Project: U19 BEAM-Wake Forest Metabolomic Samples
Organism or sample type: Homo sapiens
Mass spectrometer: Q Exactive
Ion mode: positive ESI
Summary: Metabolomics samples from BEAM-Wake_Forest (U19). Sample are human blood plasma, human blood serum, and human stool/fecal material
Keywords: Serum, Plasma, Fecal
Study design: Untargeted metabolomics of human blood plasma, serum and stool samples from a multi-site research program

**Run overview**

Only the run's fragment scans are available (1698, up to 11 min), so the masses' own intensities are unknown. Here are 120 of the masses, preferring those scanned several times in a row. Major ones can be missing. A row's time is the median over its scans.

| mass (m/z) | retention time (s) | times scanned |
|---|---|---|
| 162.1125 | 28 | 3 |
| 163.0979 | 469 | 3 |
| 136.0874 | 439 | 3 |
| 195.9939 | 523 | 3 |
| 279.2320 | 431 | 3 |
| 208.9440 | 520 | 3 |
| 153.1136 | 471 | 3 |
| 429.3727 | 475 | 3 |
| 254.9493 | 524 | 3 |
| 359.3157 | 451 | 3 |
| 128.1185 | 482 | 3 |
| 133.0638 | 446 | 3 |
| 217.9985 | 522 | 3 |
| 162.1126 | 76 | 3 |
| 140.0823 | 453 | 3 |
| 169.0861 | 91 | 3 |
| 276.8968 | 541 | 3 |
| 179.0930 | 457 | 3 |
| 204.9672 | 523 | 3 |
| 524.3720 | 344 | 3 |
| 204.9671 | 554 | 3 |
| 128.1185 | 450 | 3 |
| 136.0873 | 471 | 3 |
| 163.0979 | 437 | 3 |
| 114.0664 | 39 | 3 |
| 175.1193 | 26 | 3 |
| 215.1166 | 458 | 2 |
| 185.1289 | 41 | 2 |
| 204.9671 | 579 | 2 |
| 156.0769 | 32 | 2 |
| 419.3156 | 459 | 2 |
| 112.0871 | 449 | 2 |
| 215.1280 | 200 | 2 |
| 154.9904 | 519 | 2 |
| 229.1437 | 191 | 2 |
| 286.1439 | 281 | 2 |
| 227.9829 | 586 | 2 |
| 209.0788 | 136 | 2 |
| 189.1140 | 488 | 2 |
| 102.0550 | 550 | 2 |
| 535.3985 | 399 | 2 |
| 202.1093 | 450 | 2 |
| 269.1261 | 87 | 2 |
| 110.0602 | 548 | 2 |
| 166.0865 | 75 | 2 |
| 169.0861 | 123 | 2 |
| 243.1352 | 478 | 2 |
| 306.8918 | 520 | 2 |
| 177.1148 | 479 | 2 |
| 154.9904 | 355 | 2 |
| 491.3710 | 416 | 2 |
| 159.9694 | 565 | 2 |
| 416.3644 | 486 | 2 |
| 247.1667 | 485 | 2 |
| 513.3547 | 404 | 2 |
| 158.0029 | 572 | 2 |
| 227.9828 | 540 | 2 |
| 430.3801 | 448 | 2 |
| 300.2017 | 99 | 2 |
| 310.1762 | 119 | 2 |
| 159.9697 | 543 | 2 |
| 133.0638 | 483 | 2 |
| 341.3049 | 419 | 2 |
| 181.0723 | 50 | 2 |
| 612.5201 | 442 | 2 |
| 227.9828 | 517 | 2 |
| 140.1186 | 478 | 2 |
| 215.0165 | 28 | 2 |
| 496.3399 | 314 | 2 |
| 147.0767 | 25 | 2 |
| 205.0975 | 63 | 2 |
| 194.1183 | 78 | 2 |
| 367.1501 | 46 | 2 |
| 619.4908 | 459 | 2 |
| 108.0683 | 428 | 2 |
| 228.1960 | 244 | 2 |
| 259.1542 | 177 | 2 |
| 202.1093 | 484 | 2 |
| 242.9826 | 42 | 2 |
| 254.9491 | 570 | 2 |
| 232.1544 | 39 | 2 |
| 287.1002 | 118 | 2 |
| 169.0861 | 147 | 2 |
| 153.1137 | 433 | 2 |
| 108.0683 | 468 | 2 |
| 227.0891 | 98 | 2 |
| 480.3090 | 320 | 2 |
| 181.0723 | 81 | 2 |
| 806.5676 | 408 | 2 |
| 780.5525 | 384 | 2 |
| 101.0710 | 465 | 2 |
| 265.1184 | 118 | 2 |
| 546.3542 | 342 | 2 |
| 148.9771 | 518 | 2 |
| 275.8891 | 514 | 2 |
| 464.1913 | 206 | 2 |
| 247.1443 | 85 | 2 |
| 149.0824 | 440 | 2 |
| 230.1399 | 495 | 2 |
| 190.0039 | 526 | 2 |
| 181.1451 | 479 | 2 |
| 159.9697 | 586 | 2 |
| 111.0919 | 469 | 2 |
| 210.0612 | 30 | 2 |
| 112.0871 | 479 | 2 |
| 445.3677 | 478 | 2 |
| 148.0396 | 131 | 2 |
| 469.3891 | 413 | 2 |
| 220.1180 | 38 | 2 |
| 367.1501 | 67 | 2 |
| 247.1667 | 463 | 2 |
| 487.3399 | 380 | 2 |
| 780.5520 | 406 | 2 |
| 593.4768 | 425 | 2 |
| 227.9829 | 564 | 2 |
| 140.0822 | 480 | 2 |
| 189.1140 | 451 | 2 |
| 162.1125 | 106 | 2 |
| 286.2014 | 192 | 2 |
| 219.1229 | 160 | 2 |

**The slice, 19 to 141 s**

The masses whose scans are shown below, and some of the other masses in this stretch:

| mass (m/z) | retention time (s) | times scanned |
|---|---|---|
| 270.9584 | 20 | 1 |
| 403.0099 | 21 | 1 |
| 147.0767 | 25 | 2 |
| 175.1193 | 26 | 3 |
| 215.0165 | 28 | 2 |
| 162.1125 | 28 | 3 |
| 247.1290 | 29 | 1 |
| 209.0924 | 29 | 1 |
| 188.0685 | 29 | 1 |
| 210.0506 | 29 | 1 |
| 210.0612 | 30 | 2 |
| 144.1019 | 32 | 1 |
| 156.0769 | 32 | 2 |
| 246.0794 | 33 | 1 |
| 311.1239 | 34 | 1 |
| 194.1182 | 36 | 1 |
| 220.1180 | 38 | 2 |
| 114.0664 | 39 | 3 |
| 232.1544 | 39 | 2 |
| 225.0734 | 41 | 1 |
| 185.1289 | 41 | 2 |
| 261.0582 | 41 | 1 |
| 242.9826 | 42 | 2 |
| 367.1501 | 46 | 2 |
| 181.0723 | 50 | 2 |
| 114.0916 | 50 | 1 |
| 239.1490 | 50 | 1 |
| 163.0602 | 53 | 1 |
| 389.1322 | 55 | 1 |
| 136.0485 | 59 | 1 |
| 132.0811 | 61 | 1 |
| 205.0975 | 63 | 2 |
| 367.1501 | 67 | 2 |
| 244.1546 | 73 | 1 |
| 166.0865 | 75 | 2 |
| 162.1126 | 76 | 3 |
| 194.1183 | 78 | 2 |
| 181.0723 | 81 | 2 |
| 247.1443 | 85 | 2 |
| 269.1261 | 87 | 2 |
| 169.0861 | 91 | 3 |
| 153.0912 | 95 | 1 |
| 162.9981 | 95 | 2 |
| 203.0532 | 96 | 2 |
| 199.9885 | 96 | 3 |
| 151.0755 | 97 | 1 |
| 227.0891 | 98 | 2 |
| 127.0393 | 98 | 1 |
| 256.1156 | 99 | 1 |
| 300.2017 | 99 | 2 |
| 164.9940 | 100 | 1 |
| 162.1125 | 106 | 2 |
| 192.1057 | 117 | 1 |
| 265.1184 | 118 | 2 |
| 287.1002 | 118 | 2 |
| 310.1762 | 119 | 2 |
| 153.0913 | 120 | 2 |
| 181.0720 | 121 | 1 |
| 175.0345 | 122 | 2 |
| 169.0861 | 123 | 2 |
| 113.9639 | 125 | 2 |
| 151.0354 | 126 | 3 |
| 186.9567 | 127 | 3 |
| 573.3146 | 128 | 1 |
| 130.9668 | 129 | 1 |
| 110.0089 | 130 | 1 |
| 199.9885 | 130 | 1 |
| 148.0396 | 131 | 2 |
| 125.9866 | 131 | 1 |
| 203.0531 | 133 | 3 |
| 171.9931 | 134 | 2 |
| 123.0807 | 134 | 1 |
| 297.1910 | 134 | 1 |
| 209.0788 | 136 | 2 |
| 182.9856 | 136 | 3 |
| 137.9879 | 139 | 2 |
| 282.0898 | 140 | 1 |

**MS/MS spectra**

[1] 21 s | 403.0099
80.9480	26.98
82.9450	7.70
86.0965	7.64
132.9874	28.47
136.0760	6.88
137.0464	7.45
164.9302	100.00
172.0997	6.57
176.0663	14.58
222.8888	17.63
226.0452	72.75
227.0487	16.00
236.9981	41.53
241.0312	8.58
Low-mass fragments fit 137.0464 C5H5N4O+, 136.0760 C8H10NO+, 86.0965 C5H12N+. Formula: undetermined. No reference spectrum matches.

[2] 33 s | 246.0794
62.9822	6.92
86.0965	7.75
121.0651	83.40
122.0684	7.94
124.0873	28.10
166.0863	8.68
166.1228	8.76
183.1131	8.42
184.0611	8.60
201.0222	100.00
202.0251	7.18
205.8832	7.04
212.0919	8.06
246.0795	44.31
Losses from the precursor: C2H7N to 201.0222. Formula candidates: C10H16NO4S+, score 0.55; C13H13ClN3+, score 0.30. The first would be C10H15NO4S as [M+H]+. Under C10H16NO4S+: fragments: 212.0919 C10H14NO4+, 201.0222 C8H9O4S+, 184.0611 C8H10NO4+, 166.1228 C10H16NO+, 166.0863 C9H12NO2+, 121.0651 C8H9O+, 86.0965 C5H12N+. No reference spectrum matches.

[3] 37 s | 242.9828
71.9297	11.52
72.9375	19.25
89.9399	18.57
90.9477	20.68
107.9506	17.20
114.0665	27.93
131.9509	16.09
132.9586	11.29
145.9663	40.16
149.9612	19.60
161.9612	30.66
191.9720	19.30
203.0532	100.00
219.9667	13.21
Reads as inorganic or metal-containing ion.

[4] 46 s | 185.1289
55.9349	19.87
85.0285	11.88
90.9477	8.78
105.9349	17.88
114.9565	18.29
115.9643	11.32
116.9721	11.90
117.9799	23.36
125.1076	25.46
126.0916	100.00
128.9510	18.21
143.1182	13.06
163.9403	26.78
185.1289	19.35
Ion C9H17N2O2+, likely [M+H]+ of C9H16N2O2; structure open.
Candidates for C9H16N2O2 [M+H]+, with the chance of each:
0.51 N-[3-(2-oxopyrrolidin-1-yl)propyl]acetamide, CC(=O)NCCCN1CCCC1=O
0.49 something else
Annotated peaks:
m/z 185.1289 C9H17N2O2+ precursor
m/z 143.1182 C7H15N2O+ (C2H2O lost)
m/z 126.0916 C7H12NO+ (C2H5NO lost)
m/z 125.1076 C7H13N2+ (C2H4O2 lost)
m/z 85.0285 C4H5O2+

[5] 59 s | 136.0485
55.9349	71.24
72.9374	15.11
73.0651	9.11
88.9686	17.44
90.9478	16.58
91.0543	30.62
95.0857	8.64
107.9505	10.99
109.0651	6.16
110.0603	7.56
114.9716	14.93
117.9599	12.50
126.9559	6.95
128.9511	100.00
Low-mass fragments fit 73.0651 C4H9O+. Formula: undetermined. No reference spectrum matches.

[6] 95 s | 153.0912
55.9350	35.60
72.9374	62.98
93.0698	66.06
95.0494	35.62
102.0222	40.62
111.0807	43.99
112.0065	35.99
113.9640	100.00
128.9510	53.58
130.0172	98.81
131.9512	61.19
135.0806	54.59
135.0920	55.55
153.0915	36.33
Ion C9H13O2+, likely [M+H]+ of C9H12O2; structure open. Some main peaks are unassigned, so the spectrum may be mixed.

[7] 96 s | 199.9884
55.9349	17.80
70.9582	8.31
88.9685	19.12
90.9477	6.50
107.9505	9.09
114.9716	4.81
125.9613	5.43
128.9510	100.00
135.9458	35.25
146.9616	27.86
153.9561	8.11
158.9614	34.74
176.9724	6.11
Reads as inorganic or metal-containing ion.

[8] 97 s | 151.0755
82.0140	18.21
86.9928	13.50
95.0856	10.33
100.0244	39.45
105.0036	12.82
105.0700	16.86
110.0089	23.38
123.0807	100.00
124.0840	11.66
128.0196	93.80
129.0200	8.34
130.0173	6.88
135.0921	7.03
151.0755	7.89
Ion formula C9H11O2+; adduct and structure open. Some main peaks are unassigned, so the spectrum may be mixed.

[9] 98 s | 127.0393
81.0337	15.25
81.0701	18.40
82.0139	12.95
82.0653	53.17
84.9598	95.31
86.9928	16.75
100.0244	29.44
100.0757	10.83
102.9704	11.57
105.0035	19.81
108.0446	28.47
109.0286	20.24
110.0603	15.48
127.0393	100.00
Ion formula probably C6H7O3+. This scan alone may not settle the call. Some main peaks are unassigned, so the spectrum may be mixed.

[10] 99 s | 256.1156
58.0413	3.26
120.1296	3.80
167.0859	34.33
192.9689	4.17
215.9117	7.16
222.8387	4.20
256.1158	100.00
Ion formula probably C16H18NS+. This scan alone may not settle the call.
Annotated peaks:
m/z 256.1158 C16H18NS+ precursor
m/z 167.0859 C13H11+ (C3H7NS lost)

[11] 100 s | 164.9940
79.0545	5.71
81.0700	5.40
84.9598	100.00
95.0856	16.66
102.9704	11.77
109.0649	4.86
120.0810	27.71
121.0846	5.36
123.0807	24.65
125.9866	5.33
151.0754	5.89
Formula: undetermined. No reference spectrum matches.

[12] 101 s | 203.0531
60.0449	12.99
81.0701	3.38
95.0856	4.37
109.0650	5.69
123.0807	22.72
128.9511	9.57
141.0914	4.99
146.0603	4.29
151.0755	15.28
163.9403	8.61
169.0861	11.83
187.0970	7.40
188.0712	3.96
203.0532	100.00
Ion formula probably C6H12NaO6+. This ion alone may not settle the call.

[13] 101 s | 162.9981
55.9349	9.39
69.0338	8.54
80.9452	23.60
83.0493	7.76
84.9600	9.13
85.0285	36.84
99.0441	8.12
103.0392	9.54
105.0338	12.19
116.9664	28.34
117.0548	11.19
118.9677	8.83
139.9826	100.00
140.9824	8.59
Reads as inorganic or metal-containing ion. This scan alone may not settle the call.

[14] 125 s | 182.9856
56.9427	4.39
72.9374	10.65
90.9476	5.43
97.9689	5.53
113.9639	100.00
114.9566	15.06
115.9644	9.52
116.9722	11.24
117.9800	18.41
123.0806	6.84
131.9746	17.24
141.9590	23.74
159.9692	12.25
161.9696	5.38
Reads as inorganic or metal-containing ion.

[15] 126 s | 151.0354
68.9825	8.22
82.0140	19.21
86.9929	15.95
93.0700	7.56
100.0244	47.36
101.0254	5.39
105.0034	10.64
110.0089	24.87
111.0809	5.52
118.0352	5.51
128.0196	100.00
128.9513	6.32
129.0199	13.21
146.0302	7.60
Reads as magnesium adduct ion (MgC5H7N2O2+).

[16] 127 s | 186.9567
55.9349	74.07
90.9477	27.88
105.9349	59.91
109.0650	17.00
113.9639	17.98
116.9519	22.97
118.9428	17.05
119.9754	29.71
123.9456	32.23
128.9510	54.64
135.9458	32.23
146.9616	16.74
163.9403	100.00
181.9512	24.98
Reads as inorganic or metal-containing ion.

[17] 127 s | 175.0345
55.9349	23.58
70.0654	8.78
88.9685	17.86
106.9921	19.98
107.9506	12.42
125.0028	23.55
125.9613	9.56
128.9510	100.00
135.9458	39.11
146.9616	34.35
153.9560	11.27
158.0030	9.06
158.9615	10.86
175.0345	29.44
Reads as inorganic or metal-containing ion.

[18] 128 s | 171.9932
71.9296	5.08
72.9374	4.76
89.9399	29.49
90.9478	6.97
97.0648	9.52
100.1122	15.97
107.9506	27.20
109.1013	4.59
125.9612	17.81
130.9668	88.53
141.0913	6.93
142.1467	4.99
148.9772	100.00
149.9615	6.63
Reads as inorganic or metal-containing ion.

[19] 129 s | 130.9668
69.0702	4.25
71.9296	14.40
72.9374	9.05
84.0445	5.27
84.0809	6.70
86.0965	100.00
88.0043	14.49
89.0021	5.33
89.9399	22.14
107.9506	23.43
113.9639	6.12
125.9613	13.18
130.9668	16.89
Reads as iron adduct ion (FeC2H5NO2+). This scan alone may not settle the call.

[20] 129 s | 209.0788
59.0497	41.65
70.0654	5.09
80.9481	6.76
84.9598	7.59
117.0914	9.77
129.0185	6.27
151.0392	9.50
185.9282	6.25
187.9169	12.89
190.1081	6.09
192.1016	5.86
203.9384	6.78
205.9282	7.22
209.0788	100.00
Low-mass fragments fit 129.0185 C5H5O4+, 117.0914 C6H13O2+, 70.0654 C4H8N+, 59.0497 C3H7O+. Formula: undetermined. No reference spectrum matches.

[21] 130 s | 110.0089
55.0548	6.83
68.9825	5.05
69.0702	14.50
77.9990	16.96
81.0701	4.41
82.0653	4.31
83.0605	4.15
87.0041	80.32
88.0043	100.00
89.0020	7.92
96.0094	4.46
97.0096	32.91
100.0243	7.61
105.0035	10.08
Reads as magnesium adduct ion (MgC3H4NO2+). This scan alone may not settle the call.

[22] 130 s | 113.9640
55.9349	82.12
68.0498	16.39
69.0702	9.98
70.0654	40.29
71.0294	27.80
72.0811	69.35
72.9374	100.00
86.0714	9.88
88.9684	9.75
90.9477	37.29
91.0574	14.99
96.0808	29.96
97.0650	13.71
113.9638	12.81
Reads as iron adduct ion (FeC2H4NO+). This scan alone may not settle the call.

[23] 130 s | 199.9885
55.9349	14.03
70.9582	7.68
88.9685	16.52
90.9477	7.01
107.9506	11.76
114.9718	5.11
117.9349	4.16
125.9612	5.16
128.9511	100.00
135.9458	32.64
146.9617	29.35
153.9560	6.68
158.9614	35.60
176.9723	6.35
Reads as inorganic or metal-containing ion.

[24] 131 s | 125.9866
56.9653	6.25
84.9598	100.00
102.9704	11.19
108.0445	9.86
Reads as calcium adduct ion (CaC3H4NO2+).

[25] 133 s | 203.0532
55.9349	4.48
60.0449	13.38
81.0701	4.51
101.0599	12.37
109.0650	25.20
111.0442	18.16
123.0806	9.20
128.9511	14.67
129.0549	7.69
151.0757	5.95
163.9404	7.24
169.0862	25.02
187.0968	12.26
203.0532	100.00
Ion formula probably C7H8N4NaO2+. This ion alone may not settle the call.

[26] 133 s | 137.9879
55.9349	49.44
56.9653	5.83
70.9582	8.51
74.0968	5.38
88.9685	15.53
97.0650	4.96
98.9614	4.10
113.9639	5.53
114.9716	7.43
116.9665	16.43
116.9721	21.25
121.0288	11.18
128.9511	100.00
Reads as inorganic or metal-containing ion.

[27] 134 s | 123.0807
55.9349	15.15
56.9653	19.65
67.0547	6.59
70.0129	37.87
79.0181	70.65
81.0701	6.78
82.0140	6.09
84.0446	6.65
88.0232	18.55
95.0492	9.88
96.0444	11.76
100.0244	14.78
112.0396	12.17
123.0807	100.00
Ion C8H11O+, likely [M+H]+ of C8H10O; structure open.

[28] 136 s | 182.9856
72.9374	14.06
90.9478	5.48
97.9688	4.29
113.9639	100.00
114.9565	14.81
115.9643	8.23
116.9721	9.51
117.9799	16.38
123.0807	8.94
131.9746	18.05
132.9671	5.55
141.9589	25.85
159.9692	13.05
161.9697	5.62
Reads as inorganic or metal-containing ion.

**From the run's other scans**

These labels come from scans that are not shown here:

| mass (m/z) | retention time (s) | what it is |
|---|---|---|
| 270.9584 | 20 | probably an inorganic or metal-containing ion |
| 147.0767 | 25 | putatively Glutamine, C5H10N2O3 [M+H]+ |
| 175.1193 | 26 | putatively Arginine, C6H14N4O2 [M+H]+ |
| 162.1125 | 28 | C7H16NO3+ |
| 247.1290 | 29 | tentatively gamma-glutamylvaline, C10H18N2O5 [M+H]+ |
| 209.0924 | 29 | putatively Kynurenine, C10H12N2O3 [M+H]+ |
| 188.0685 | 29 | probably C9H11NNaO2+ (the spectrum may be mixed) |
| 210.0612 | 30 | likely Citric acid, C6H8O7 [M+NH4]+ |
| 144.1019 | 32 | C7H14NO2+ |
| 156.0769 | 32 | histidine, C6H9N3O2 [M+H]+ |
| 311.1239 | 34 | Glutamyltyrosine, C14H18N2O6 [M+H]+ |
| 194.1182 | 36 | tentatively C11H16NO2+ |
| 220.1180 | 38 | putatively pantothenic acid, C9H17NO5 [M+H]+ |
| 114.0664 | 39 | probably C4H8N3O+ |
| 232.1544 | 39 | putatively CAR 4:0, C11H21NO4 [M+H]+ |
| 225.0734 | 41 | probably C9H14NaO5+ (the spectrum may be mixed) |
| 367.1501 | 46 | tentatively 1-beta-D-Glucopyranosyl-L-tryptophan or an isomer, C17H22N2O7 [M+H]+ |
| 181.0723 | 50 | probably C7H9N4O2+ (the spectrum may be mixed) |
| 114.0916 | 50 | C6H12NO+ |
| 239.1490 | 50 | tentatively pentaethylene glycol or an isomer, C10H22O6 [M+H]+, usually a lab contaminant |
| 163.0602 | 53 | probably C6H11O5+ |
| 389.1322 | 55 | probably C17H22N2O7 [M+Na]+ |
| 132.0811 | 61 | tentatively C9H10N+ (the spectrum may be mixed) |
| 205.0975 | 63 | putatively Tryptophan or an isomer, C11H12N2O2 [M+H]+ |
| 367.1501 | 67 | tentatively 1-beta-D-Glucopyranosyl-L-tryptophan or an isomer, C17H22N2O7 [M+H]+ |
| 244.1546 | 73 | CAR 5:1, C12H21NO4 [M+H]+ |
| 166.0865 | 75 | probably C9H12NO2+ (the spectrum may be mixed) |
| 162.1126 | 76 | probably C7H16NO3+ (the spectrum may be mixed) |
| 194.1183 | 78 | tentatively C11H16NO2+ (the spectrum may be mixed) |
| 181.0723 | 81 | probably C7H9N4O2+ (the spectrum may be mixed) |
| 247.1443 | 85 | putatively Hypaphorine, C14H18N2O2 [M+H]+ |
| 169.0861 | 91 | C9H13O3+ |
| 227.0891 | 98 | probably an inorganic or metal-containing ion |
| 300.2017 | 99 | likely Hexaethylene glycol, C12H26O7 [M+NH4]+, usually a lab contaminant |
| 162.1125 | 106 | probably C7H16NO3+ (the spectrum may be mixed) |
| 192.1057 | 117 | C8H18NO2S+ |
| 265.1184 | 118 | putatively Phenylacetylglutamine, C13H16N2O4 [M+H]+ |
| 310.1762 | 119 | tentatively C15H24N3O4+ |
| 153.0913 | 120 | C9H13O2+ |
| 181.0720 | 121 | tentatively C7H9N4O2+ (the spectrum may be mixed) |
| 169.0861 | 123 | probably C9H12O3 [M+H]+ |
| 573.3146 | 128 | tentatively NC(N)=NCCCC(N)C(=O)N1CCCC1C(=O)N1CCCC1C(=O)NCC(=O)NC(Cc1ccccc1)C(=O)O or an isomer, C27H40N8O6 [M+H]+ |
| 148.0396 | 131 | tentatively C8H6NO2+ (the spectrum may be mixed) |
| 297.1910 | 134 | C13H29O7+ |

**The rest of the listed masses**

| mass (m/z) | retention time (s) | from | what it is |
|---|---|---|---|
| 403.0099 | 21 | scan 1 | unlabelled |
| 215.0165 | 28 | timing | probably [M+Na]+ of the molecule that gives 210.0612 (likely Citric acid) |
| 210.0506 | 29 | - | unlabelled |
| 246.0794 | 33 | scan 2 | unlabelled |
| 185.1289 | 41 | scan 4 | probably C9H16N2O2 [M+H]+ |
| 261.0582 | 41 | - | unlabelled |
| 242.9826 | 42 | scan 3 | probably an inorganic or metal-containing ion |
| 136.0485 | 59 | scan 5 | unlabelled |
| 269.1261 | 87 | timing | probably [M+Na]+ of the molecule that gives 247.1443 (putatively Hypaphorine) |
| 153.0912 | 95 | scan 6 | probably C9H12O2 [M+H]+ (the spectrum may be mixed) |
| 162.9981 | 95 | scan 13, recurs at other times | probably an inorganic or metal-containing ion (perhaps background, or a peak's tail) |
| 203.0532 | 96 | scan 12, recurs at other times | tentatively C6H12NaO6+ (perhaps background, or a peak's tail) |
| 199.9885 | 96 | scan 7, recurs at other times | probably an inorganic or metal-containing ion (perhaps background, or a peak's tail) |
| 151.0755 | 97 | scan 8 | probably C9H11O2+ (the spectrum may be mixed) |
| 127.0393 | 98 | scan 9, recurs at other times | tentatively C6H7O3+ (the spectrum may be mixed) (perhaps background, or a peak's tail) |
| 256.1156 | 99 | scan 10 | tentatively C16H18NS+ |
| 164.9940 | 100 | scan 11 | unlabelled |
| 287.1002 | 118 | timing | probably [M+Na]+ of the molecule that gives 265.1184 (putatively Phenylacetylglutamine) |
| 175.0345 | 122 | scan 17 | probably an inorganic or metal-containing ion |
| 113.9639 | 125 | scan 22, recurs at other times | probably an iron adduct ion (perhaps background, or a peak's tail) |
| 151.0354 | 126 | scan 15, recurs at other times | probably a magnesium adduct ion (perhaps background, or a peak's tail) |
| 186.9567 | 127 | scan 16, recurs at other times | probably an inorganic or metal-containing ion (perhaps background, or a peak's tail) |
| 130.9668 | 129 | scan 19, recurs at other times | probably an iron adduct ion (perhaps background, or a peak's tail) |
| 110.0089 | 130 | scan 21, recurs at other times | probably a magnesium adduct ion (perhaps background, or a peak's tail) |
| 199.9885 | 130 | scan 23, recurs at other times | probably an inorganic or metal-containing ion (perhaps background, or a peak's tail) |
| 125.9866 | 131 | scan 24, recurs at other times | probably a calcium adduct ion (perhaps background, or a peak's tail) |
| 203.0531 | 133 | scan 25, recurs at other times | tentatively C7H8N4NaO2+ (perhaps background, or a peak's tail) |
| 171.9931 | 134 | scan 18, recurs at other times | probably an inorganic or metal-containing ion (perhaps background, or a peak's tail) |
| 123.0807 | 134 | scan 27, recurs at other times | probably C8H10O [M+H]+ (perhaps background, or a peak's tail) |
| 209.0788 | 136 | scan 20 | unlabelled |
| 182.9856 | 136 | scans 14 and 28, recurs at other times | probably an inorganic or metal-containing ion (perhaps background, or a peak's tail) |
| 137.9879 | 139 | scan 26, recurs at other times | probably an inorganic or metal-containing ion (perhaps background, or a peak's tail) |
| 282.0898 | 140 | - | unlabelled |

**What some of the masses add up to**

- At 30 s, 2 masses probably come from one molecule, likely Citric acid (C6H8O7): 210.0612 [M+NH4]+ and 215.0165 [M+Na]+.
- At 85 s, 2 masses probably come from one molecule, putatively Hypaphorine (C14H18N2O2): 247.1443 [M+H]+ and 269.1261 [M+Na]+.
- At 118 s, 2 masses probably come from one molecule, putatively Phenylacetylglutamine (C13H16N2O4): 265.1184 [M+H]+ and 287.1002 [M+Na]+.